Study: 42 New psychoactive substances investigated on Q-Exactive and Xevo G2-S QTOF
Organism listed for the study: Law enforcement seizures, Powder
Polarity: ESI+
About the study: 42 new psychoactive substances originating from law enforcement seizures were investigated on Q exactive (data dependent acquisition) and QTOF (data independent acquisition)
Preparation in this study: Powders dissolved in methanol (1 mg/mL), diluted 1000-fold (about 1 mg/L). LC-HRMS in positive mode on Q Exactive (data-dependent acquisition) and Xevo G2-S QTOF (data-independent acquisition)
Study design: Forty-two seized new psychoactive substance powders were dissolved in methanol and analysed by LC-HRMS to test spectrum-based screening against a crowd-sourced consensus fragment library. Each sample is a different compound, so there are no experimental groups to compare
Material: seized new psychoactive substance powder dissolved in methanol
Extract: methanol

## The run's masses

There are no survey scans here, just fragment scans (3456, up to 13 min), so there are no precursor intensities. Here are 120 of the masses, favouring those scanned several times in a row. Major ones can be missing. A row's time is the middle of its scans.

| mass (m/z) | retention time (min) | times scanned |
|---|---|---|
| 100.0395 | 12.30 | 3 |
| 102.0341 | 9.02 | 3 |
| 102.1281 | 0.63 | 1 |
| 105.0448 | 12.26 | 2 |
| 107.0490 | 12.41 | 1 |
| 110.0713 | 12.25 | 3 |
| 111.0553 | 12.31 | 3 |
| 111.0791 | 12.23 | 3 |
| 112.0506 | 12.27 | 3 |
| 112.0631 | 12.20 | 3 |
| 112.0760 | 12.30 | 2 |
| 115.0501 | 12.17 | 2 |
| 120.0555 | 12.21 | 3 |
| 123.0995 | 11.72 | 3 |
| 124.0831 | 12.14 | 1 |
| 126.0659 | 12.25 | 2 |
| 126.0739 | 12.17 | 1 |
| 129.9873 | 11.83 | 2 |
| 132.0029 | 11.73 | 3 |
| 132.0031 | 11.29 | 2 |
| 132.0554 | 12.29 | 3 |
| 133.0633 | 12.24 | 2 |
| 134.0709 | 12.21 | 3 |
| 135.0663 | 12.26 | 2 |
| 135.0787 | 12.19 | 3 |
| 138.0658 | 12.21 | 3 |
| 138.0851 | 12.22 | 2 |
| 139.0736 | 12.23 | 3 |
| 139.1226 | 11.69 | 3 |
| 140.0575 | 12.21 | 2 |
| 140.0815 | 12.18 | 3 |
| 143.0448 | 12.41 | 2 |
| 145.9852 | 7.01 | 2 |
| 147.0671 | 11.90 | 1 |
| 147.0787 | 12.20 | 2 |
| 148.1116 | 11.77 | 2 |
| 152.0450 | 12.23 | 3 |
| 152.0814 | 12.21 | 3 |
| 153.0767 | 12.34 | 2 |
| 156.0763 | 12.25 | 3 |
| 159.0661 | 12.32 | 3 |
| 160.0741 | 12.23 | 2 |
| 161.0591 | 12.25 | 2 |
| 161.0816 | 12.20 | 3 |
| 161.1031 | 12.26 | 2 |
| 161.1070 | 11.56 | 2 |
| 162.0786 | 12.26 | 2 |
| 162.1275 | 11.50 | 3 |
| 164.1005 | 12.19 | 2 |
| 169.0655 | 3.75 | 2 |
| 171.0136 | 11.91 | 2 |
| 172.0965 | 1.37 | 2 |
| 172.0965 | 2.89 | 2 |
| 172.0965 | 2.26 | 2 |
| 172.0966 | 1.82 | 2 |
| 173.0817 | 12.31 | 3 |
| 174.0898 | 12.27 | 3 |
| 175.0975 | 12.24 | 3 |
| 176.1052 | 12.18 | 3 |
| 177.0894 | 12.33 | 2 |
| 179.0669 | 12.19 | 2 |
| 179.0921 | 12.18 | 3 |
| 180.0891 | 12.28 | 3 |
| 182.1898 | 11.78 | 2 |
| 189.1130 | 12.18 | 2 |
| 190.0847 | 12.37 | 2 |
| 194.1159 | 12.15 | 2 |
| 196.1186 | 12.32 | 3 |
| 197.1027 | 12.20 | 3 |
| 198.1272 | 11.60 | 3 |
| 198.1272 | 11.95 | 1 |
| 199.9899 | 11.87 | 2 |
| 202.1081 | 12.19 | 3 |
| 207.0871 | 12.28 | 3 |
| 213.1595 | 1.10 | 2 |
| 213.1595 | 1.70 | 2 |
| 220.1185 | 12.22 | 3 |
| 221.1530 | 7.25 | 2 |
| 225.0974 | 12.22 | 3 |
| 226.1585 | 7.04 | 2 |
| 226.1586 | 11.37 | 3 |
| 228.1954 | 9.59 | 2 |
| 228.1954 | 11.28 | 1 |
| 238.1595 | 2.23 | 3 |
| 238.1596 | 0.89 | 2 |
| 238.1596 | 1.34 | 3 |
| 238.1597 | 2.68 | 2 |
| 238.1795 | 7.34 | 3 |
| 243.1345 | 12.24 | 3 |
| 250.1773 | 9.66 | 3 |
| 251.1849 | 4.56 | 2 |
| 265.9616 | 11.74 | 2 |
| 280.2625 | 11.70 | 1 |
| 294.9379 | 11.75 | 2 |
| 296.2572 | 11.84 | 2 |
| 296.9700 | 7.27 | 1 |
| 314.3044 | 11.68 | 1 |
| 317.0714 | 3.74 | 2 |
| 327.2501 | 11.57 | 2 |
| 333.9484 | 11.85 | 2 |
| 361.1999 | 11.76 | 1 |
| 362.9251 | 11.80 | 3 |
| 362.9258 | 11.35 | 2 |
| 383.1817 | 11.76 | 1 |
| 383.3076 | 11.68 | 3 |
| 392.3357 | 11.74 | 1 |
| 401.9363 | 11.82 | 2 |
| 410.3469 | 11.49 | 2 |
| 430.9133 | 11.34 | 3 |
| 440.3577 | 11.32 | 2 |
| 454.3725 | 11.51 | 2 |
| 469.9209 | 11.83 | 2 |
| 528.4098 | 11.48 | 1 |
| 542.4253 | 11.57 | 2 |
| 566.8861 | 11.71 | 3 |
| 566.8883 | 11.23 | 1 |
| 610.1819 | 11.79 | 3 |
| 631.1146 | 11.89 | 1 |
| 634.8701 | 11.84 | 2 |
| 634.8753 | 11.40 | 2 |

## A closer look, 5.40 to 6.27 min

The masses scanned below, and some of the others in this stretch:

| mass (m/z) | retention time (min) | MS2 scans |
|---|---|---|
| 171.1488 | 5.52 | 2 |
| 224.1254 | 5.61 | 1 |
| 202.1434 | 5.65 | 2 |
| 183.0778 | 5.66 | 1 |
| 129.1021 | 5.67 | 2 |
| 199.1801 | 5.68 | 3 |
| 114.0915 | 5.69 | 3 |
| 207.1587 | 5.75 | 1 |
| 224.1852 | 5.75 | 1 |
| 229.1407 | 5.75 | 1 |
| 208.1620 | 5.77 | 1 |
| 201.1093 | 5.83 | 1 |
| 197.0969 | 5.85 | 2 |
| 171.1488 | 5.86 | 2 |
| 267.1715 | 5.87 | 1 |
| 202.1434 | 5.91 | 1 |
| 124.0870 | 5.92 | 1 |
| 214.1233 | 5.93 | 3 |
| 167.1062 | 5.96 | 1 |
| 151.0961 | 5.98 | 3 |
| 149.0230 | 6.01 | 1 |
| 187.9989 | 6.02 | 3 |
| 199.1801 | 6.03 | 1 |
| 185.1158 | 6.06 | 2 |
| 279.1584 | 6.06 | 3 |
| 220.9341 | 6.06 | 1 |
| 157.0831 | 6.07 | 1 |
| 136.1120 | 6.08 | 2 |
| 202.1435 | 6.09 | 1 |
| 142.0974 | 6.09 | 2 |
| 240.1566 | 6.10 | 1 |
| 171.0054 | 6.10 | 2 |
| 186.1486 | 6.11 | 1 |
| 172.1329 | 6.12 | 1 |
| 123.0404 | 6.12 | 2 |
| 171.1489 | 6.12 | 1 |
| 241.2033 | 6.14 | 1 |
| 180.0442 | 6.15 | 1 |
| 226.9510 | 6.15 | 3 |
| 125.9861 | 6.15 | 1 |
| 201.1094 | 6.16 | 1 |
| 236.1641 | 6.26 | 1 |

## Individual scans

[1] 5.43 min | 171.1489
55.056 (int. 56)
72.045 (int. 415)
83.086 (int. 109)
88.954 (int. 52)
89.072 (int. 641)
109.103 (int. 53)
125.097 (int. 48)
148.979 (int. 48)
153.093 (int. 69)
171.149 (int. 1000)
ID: C9H19N2O+; most likely C9H18N2O as [M+H]+. No structure assigned.
Ranked candidates for C9H18N2O [M+H]+:
- 3-Cyclohexyl-1,1-dimethylurea, CN(C)C(=O)NC1CCCCC1 0.49
- something else 0.51
Fragment ions:
- 55.056 C4H7+
- 72.045 C3H6NO+ (C6H13N lost)
- 83.086 C6H11+ (C3H8N2O lost)
- 89.072 C3H9N2O+ (C6H10 lost)
- 109.103 C8H13+ (CH6N2O lost)
- 125.097 C8H13O+ (CH6N2 lost)
- 171.149 precursor

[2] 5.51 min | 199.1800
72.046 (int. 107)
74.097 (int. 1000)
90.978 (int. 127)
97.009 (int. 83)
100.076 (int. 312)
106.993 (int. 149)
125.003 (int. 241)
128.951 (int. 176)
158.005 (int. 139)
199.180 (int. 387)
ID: C11H23N2O+; most likely C11H22N2O as [M+H]+. No structure assigned.
Ranked candidates for C11H22N2O [M+H]+:
- 3-cyclohexyl-1,1-diethylurea, CCN(CC)C(=O)NC1CCCCC1 0.36
- something else 0.64
Fragment ions:
- 72.046 C3H6NO+
- 74.097 C4H12N+
- 100.076 C5H10NO+ (C6H13N lost)
- 199.180 precursor

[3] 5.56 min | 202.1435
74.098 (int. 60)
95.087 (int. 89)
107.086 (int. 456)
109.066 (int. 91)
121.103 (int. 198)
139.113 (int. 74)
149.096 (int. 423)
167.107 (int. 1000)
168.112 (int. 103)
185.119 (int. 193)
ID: C10H20NO3+; most likely C10H16O3 as [M+NH4]+. No structure assigned.
Ranked candidates for C10H16O3 [M+NH4]+:
- CC(=O)CCCCC1CCC(=O)O1 (in silico) 0.17
- CC(=O)CCC1CC(=O)OC1(C)C 0.03
- 6,6-dimethyl-5-(2-oxopropyl)oxan-2-one, CC(=O)CC1CCC(=O)OC1(C)C 0.03
- something else 0.77
Fragment ions:
- 95.087 C7H11+
- 107.086 C8H11+
- 109.066 C7H9O+
- 121.103 C9H13+
- 139.113 C9H15O+ (CH5NO2 lost)
- 149.096 C10H13O+ (2 H2O + NH3 lost)
- 167.107 C10H15O2+ (H2O + NH3 lost)
- 185.119 C10H17O3+ (NH3 lost)

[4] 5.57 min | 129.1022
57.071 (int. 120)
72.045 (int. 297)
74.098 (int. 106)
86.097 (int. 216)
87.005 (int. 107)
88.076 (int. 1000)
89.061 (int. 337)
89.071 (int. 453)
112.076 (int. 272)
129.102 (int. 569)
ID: Composition C6H13N2O+; not identified further.
Fragment ions:
- 57.071 C4H9+ (C2H4N2O lost)
- 72.045 C3H6NO+ (C3H7N lost)
- 74.098 C4H12N+ (C2HNO lost)
- 86.097 C5H12N+ (HNCO lost)
- 88.076 C4H10NO+ (C2H3N lost)
- 89.071 C3H9N2O+ (C3H4 lost)
- 112.076 C6H10NO+ (NH3 lost)
- 129.102 precursor

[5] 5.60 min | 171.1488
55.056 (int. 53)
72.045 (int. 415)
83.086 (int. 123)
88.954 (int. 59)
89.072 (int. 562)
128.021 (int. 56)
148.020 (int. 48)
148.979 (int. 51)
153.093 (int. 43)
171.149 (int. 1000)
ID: C9H19N2O+; most likely C9H18N2O as [M+H]+. No structure assigned.
Ranked candidates for C9H18N2O [M+H]+:
- 3-Cyclohexyl-1,1-dimethylurea, CN(C)C(=O)NC1CCCCC1 0.49
- something else 0.51
Fragment ions:
- 55.056 C4H7+
- 72.045 C3H6NO+ (C6H13N lost)
- 83.086 C6H11+ (C3H8N2O lost)
- 89.072 C3H9N2O+ (C6H10 lost)
- 171.149 precursor

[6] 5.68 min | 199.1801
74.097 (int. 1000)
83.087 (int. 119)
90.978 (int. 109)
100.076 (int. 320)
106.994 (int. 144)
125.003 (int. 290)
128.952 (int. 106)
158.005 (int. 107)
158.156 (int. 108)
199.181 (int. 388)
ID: C11H23N2O+; most likely C11H22N2O as [M+H]+. No structure assigned.
Ranked candidates for C11H22N2O [M+H]+:
- 3-cyclohexyl-1,1-diethylurea, CCN(CC)C(=O)NC1CCCCC1 0.36
- something else 0.64
Fragment ions:
- 74.097 C4H12N+
- 83.087 C6H11+
- 100.076 C5H10NO+ (C6H13N lost)
- 158.156 C9H20NO+ (C2H3N lost)
- 199.181 precursor

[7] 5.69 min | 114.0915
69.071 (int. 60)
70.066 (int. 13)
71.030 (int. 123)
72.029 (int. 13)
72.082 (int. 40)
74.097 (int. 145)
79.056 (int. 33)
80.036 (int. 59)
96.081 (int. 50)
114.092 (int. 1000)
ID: C6H12NO+; most likely C6H11NO as [M+H]+. No structure assigned.
Ranked candidates for C6H11NO [M+H]+:
- Caprolactam, OC1=NCCCCC1 0.39
- azepan-4-one, O=C1CCCNCC1 0.03
- 2-Acetylpyrrolidine, CC(=O)C1CCCN1 0.03
- something else 0.55
Fragment ions:
- 69.071 C5H9+ (CH3NO lost)
- 70.066 C4H8N+ (C2H4O lost)
- 72.082 C4H10N+ (C2H2O lost)
- 79.056 C6H7+ (H2O + NH3 lost)
- 96.081 C6H10N+ (H2O lost)
- 114.092 precursor

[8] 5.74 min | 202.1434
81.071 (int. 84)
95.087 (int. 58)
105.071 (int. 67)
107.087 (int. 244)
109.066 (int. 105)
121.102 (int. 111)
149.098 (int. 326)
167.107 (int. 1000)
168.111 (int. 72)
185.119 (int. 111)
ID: C10H20NO3+; most likely C10H16O3 as [M+NH4]+. No structure assigned.
Ranked candidates for C10H16O3 [M+NH4]+:
- CC(=O)CCCCC1CCC(=O)O1 (in silico) 0.17
- CC(=O)CCC1CC(=O)OC1(C)C 0.03
- 6,6-dimethyl-5-(2-oxopropyl)oxan-2-one, CC(=O)CC1CCC(=O)OC1(C)C 0.03
- something else 0.77
Fragment ions:
- 81.071 C6H9+
- 95.087 C7H11+
- 105.071 C8H9+
- 107.087 C8H11+
- 109.066 C7H9O+
- 121.102 C9H13+
- 149.098 C10H13O+ (2 H2O + NH3 lost)
- 167.107 C10H15O2+ (H2O + NH3 lost)
- 185.119 C10H17O3+ (NH3 lost)

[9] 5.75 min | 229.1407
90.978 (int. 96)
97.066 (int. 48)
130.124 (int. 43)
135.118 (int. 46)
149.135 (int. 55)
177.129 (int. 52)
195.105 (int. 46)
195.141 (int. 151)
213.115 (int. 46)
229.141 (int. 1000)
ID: Composition C10H22NaO4+; not identified further. This ion alone may not settle the call.

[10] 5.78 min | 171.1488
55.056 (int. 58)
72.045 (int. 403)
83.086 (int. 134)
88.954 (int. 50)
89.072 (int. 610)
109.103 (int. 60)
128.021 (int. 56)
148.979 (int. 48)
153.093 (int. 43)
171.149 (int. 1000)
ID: C9H19N2O+; most likely C9H18N2O as [M+H]+. No structure assigned.
Ranked candidates for C9H18N2O [M+H]+:
- 3-Cyclohexyl-1,1-dimethylurea, CN(C)C(=O)NC1CCCCC1 0.49
- something else 0.51
Fragment ions:
- 55.056 C4H7+
- 72.045 C3H6NO+ (C6H13N lost)
- 83.086 C6H11+ (C3H8N2O lost)
- 89.072 C3H9N2O+ (C6H10 lost)
- 109.103 C8H13+ (CH6N2O lost)
- 171.149 precursor

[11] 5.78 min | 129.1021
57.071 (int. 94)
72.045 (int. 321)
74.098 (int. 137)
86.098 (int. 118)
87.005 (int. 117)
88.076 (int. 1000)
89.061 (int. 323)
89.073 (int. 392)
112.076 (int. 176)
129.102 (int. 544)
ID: Composition C6H13N2O+; not identified further.
Fragment ions:
- 57.071 C4H9+ (C2H4N2O lost)
- 72.045 C3H6NO+ (C3H7N lost)
- 74.098 C4H12N+ (C2HNO lost)
- 86.098 C5H12N+ (HNCO lost)
- 88.076 C4H10NO+ (C2H3N lost)
- 89.073 C3H9N2O+ (C3H4 lost)
- 112.076 C6H10NO+ (NH3 lost)
- 129.102 precursor

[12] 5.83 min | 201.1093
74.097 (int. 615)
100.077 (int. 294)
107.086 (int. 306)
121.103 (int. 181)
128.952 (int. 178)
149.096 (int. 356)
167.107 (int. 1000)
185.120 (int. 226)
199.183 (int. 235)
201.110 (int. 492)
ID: Ion formula probably C8H18NaO4+. This ion alone may not settle the call. Much of the strong signal is not assigned to this ion.

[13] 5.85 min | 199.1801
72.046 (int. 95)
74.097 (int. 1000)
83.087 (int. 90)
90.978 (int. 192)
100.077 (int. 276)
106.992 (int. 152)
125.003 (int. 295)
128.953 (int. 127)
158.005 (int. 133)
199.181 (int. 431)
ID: C11H23N2O+; most likely C11H22N2O as [M+H]+. No structure assigned.
Ranked candidates for C11H22N2O [M+H]+:
- 3-cyclohexyl-1,1-diethylurea, CCN(CC)C(=O)NC1CCCCC1 0.36
- something else 0.64
Fragment ions:
- 72.046 C3H6NO+
- 74.097 C4H12N+
- 83.087 C6H11+
- 100.077 C5H10NO+ (C6H13N lost)
- 199.181 precursor

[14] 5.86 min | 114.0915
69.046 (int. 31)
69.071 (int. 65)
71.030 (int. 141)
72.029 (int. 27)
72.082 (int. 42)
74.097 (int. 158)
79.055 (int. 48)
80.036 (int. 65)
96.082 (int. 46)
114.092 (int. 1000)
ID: Composition C6H12NO+; not identified further.
Fragment ions:
- 69.071 C5H9+ (CH3NO lost)
- 72.082 C4H10N+ (C2H2O lost)
- 79.055 C6H7+ (H2O + NH3 lost)
- 96.082 C6H10N+ (H2O lost)
- 114.092 precursor

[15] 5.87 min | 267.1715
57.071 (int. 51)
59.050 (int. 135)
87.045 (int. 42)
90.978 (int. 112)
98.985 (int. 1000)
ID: Tentatively Tributyl phosphate, CCCCOP(=O)(OCCCC)OCCCC (C12H27O4P, [M+H]+).
Ranked candidates for C12H27O4P [M+H]+:
- Tributyl phosphate, CCCCOP(=O)(OCCCC)OCCCC 0.63
- Triisobutyl phosphate, CC(C)COP(=O)(OCC(C)C)OCC(C)C 0.06
- something else 0.31
Fragment ions:
- 57.071 C4H9+
- 59.050 C3H7O+
- 98.985 H4O4P+

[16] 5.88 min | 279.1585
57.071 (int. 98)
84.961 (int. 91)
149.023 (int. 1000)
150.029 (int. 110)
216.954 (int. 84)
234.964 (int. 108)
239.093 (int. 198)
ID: C16H23O4+; most likely C16H22O4 as [M+H]+. No structure assigned. Class: Benzene and substituted derivatives.
Ranked candidates for C16H22O4 [M+H]+:
- Dibutyl phthalate, CCCCOC(=O)c1ccccc1C(=O)OCCCC 0.44
- Diisobutyl phthalate, CC(C)COC(=O)c1ccccc1C(=O)OCC(C)C 0.08
- something else 0.48
Fragment ions:
- 57.071 C4H9+
- 149.023 C8H5O3+

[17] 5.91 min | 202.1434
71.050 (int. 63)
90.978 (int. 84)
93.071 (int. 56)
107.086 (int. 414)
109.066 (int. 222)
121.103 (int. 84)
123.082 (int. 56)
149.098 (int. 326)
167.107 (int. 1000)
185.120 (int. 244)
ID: C10H20NO3+; most likely C10H16O3 as [M+NH4]+. No structure assigned.
Ranked candidates for C10H16O3 [M+NH4]+:
- CC(=O)CCCCC1CCC(=O)O1 (in silico) 0.17
- CC(=O)CCC1CC(=O)OC1(C)C 0.03
- 6,6-dimethyl-5-(2-oxopropyl)oxan-2-one, CC(=O)CC1CCC(=O)OC1(C)C 0.03
- something else 0.77
Fragment ions:
- 71.050 C4H7O+
- 93.071 C7H9+
- 107.086 C8H11+
- 109.066 C7H9O+
- 121.103 C9H13+
- 123.082 C8H11O+
- 149.098 C10H13O+ (2 H2O + NH3 lost)
- 167.107 C10H15O2+ (H2O + NH3 lost)

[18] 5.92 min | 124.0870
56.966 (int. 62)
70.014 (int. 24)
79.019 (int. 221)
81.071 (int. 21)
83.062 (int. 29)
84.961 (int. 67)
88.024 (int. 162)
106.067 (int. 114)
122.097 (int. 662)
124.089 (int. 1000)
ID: Ion formula probably C6H10N3+.

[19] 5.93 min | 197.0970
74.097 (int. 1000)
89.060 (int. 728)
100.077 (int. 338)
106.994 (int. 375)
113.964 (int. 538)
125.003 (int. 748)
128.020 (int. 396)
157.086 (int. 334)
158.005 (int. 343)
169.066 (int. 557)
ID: Losses from the precursor: C2H4 to 169.066. Fragments with one fitting formula: 89.060 C4H9O2+, 74.097 C4H12N+. Commonly read as 89.060 (polyethylene glycol unit), though other structures fit. No confident formula. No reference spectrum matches.

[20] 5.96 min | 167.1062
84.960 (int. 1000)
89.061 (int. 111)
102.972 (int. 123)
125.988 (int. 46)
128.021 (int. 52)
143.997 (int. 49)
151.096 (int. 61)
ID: Ion formula probably C10H15O2+. Possibly formed in the source. Much of the strong signal is not assigned to this ion.

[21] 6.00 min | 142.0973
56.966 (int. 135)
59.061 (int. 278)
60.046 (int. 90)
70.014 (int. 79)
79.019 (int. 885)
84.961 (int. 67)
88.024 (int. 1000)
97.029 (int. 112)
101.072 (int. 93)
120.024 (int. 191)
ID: C6H12N3O+; most likely C6H11N3O as [M+H]+. No structure assigned. Much of the strong signal is not assigned to this ion.

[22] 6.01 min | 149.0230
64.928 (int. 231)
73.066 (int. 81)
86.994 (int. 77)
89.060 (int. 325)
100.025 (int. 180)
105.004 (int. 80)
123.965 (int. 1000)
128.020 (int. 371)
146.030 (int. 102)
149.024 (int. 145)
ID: No confident formula. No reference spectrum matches.

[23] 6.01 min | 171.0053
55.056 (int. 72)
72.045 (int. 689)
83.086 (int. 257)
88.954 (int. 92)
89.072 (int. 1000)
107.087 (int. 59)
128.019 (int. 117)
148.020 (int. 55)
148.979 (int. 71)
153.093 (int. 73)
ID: No confident formula. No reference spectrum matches.

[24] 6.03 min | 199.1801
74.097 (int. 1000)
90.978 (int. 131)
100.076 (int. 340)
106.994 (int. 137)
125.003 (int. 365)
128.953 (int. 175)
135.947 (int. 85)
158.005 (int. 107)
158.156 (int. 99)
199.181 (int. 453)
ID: C11H23N2O+; most likely C11H22N2O as [M+H]+. No structure assigned.
Ranked candidates for C11H22N2O [M+H]+:
- 3-cyclohexyl-1,1-diethylurea, CCN(CC)C(=O)NC1CCCCC1 0.45
- something else 0.55
Fragment ions:
- 74.097 C4H12N+
- 100.076 C5H10NO+ (C6H13N lost)
- 158.156 C9H20NO+ (C2H3N lost)
- 199.181 precursor

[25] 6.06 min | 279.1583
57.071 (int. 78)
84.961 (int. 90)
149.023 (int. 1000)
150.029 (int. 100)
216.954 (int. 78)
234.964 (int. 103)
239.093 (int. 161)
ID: C16H23O4+; most likely C16H22O4 as [M+H]+. No structure assigned. Class: Benzene and substituted derivatives.
Fragment ions:
- 57.071 C4H9+
- 149.023 C8H5O3+

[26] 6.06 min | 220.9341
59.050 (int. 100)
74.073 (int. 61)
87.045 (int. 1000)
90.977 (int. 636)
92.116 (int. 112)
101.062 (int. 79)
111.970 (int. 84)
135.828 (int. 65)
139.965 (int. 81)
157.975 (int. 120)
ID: No confident formula. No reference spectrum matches.

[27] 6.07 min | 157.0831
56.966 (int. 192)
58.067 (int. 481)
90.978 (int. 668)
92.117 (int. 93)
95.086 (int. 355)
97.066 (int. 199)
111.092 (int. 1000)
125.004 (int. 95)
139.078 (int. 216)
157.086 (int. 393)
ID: Fragments with one fitting formula: 111.092 C6H11N2+. No confident formula. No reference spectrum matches.

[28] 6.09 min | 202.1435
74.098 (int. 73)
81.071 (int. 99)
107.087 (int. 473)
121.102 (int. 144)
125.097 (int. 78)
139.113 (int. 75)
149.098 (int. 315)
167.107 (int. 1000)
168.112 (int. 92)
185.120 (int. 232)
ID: Composition C10H20NO3+; not identified further. Class: Lactones.
Fragment ions:
- 81.071 C6H9+
- 107.087 C8H11+
- 121.102 C9H13+
- 125.097 C8H13O+ (C2H7NO2 lost)
- 139.113 C9H15O+ (CH5NO2 lost)
- 149.098 C10H13O+ (2 H2O + NH3 lost)
- 167.107 C10H15O2+ (H2O + NH3 lost)
- 185.120 C10H17O3+ (NH3 lost)

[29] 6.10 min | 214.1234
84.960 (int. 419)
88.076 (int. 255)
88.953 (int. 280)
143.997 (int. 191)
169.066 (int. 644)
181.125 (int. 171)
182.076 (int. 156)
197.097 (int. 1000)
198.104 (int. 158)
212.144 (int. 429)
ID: Losses from the precursor: NH3 to 197.097, C2H7N to 169.066. No confident formula. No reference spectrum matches.

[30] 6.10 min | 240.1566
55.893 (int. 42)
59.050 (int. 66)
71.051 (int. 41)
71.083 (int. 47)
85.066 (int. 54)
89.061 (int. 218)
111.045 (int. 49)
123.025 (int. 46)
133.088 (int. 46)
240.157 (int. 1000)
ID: Fragments with one fitting formula: 89.061 C4H9O2+, 85.066 C5H9O+, 71.051 C4H7O+, 59.050 C3H7O+. Commonly read as 89.061 (polyethylene glycol unit), though other structures fit. No confident formula. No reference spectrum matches.

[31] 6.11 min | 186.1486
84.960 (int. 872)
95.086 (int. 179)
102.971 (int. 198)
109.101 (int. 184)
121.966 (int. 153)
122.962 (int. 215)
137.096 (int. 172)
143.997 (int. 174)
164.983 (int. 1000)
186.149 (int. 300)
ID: Composition C10H20NO2+; not identified further. Much of the strong signal is not assigned to this ion.

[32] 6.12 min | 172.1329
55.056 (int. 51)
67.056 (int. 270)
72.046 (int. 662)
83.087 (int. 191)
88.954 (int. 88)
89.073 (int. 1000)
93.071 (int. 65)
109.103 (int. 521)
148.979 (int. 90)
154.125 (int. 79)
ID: Composition C9H18NO2+; not identified further.
Fragment ions:
- 55.056 C4H7+
- 67.056 C5H7+
- 72.046 C3H6NO+
- 83.087 C6H11+ (C3H7NO2 lost)
- 93.071 C7H9+
- 109.103 C8H13+ (CH5NO2 lost)
- 154.125 C9H16NO+ (H2O lost)

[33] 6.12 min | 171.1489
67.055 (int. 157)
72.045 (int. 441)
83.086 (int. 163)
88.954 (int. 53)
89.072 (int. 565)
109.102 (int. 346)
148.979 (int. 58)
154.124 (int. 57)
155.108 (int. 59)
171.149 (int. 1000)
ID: C9H19N2O+; most likely C9H18N2O as [M+H]+. No structure assigned.
Fragment ions:
- 67.055 C5H7+
- 72.045 C3H6NO+ (C6H13N lost)
- 83.086 C6H11+ (C3H8N2O lost)
- 89.072 C3H9N2O+ (C6H10 lost)
- 109.102 C8H13+ (CH6N2O lost)
- 154.124 C9H16NO+ (NH3 lost)
- 171.149 precursor

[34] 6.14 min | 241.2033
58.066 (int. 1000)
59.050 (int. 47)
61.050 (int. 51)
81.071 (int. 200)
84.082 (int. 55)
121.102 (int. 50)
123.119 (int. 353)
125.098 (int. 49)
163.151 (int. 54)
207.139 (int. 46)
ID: Fragments with one fitting formula: 84.082 C5H10N+, 58.066 C3H8N+. Formula candidates: C12H25N4O+, score 0.28. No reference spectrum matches.

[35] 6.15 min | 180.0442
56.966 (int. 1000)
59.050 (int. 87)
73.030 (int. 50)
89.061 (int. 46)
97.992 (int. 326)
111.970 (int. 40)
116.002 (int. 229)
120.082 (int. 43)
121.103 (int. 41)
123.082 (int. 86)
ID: Reads as calcium adduct ion (CaC6H10N3O+).

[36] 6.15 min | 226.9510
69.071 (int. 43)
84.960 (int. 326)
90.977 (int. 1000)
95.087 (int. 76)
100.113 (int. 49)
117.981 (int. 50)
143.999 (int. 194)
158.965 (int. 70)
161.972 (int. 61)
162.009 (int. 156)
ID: Reads as salt cluster ion.

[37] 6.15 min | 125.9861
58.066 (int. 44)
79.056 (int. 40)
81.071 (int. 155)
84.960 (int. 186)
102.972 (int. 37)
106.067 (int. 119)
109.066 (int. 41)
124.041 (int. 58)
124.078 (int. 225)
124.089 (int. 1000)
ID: No confident formula. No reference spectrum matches.

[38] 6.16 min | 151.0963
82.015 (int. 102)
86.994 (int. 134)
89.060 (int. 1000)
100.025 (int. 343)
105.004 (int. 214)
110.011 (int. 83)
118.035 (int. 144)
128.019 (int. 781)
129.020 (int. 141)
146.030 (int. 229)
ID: [M+H]+ of C6H14O4, probably Triethylene glycol, OCCOCCOCCO. Much of the strong signal is not assigned to this ion.

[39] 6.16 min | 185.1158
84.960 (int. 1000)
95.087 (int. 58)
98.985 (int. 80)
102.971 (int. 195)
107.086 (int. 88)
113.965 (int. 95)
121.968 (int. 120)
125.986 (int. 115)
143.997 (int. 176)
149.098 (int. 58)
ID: No confident formula. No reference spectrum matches.

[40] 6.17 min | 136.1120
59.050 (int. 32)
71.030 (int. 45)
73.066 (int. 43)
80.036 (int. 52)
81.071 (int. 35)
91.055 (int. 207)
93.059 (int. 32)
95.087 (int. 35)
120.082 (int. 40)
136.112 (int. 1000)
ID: Composition C9H14N+; not identified further.
Fragment ions:
- 81.071 C6H9+ (C3H5N lost)
- 91.055 C7H7+ (C2H7N lost)
- 95.087 C7H11+ (C2H3N lost)
- 120.082 C8H10N+ (CH4 lost)
- 136.112 precursor

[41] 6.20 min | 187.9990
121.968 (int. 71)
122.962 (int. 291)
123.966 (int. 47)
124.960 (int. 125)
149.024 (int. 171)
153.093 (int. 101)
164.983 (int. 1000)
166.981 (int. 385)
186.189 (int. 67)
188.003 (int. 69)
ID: Reads as inorganic or metal-containing ion.

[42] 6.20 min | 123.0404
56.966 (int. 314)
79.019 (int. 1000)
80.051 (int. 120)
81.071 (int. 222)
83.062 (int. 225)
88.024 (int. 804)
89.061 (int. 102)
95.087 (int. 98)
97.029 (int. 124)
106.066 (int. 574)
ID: No confident formula. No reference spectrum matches.

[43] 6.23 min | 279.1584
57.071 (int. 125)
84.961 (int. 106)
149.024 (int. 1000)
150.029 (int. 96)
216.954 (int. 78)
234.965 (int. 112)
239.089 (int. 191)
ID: C16H23O4+; most likely C16H22O4 as [M+H]+. No structure assigned.
Ranked candidates for C16H22O4 [M+H]+:
- Dibutyl phthalate, CCCCOC(=O)c1ccccc1C(=O)OCCCC 0.47
- Diisobutyl phthalate, CC(C)COC(=O)c1ccccc1C(=O)OCC(C)C 0.10
- something else 0.43
Fragment ions:
- 57.071 C4H9+
- 149.024 C8H5O3+

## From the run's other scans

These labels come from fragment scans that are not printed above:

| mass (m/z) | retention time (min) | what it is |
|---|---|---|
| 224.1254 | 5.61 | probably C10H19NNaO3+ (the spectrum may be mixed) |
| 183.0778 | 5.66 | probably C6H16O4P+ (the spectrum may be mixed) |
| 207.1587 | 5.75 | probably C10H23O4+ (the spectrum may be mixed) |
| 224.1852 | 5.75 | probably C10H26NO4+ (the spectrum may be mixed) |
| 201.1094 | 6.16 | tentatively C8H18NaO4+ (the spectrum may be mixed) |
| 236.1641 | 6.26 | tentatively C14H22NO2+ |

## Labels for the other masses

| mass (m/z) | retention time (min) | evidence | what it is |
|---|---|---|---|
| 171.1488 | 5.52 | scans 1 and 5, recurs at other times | probably C9H18N2O [M+H]+ (perhaps background, or a peak's tail) |
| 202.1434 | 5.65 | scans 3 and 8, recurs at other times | probably C10H16O3 [M+NH4]+ (perhaps background, or a peak's tail) |
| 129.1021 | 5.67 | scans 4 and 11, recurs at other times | C6H13N2O+ (perhaps background, or a peak's tail) |
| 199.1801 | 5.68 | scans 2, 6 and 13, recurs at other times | probably C11H22N2O [M+H]+ (perhaps background, or a peak's tail) |
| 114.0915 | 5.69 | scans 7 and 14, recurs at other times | probably C6H11NO [M+H]+ (perhaps background, or a peak's tail) |
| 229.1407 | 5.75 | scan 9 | probably C10H22NaO4+ |
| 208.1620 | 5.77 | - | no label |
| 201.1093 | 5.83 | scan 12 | tentatively C8H18NaO4+ (the spectrum may be mixed) |
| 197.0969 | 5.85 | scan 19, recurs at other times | no label (perhaps background, or a peak's tail) |
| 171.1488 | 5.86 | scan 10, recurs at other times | probably C9H18N2O [M+H]+ (perhaps background, or a peak's tail) |
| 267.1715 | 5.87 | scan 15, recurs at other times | tentatively Tributyl phosphate, C12H27O4P [M+H]+, usually a lab contaminant (perhaps background, or a peak's tail) |
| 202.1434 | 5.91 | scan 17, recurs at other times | probably C10H16O3 [M+NH4]+ (perhaps background, or a peak's tail) |
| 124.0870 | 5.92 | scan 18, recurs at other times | tentatively C6H10N3+ (perhaps background, or a peak's tail) |
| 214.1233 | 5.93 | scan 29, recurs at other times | no label (perhaps background, or a peak's tail) |
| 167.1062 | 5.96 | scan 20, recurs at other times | tentatively C10H15O2+ (the spectrum may be mixed) (perhaps background, or a peak's tail) |
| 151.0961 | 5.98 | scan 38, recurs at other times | likely Triethylene glycol, C6H14O4 [M+H]+ (the spectrum may be mixed), usually a lab contaminant (perhaps background, or a peak's tail) |
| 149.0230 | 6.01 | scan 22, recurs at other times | no label (perhaps background, or a peak's tail) |
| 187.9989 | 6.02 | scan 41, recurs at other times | probably an inorganic or metal-containing ion (perhaps background, or a peak's tail) |
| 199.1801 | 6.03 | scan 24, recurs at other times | probably C11H22N2O [M+H]+ (perhaps background, or a peak's tail) |
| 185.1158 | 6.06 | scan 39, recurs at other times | no label (perhaps background, or a peak's tail) |
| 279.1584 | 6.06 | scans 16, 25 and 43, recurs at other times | probably C16H22O4 [M+H]+ (perhaps background, or a peak's tail) |
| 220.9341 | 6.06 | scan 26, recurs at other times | no label (perhaps background, or a peak's tail) |
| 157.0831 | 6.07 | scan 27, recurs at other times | no label (perhaps background, or a peak's tail) |
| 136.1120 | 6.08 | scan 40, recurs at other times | C9H14N+ (perhaps background, or a peak's tail) |
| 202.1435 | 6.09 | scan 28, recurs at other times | C10H20NO3+ (perhaps background, or a peak's tail) |
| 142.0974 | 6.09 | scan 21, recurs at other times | probably C6H11N3O [M+H]+ (the spectrum may be mixed) (perhaps background, or a peak's tail) |
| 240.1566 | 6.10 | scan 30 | no label |
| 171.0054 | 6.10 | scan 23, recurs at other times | no label (perhaps background, or a peak's tail) |
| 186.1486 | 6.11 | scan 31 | probably C10H20NO2+ (the spectrum may be mixed) |
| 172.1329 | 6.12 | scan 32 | C9H18NO2+ |
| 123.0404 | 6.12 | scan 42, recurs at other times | no label (perhaps background, or a peak's tail) |
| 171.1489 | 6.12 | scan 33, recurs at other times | probably C9H18N2O [M+H]+ (perhaps background, or a peak's tail) |
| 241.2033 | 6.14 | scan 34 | no label |
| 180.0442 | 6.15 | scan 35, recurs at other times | probably a calcium adduct ion (perhaps background, or a peak's tail) |
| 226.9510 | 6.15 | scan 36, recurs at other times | probably a salt cluster ion (perhaps background, or a peak's tail) |
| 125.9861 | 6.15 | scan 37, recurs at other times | no label (perhaps background, or a peak's tail) |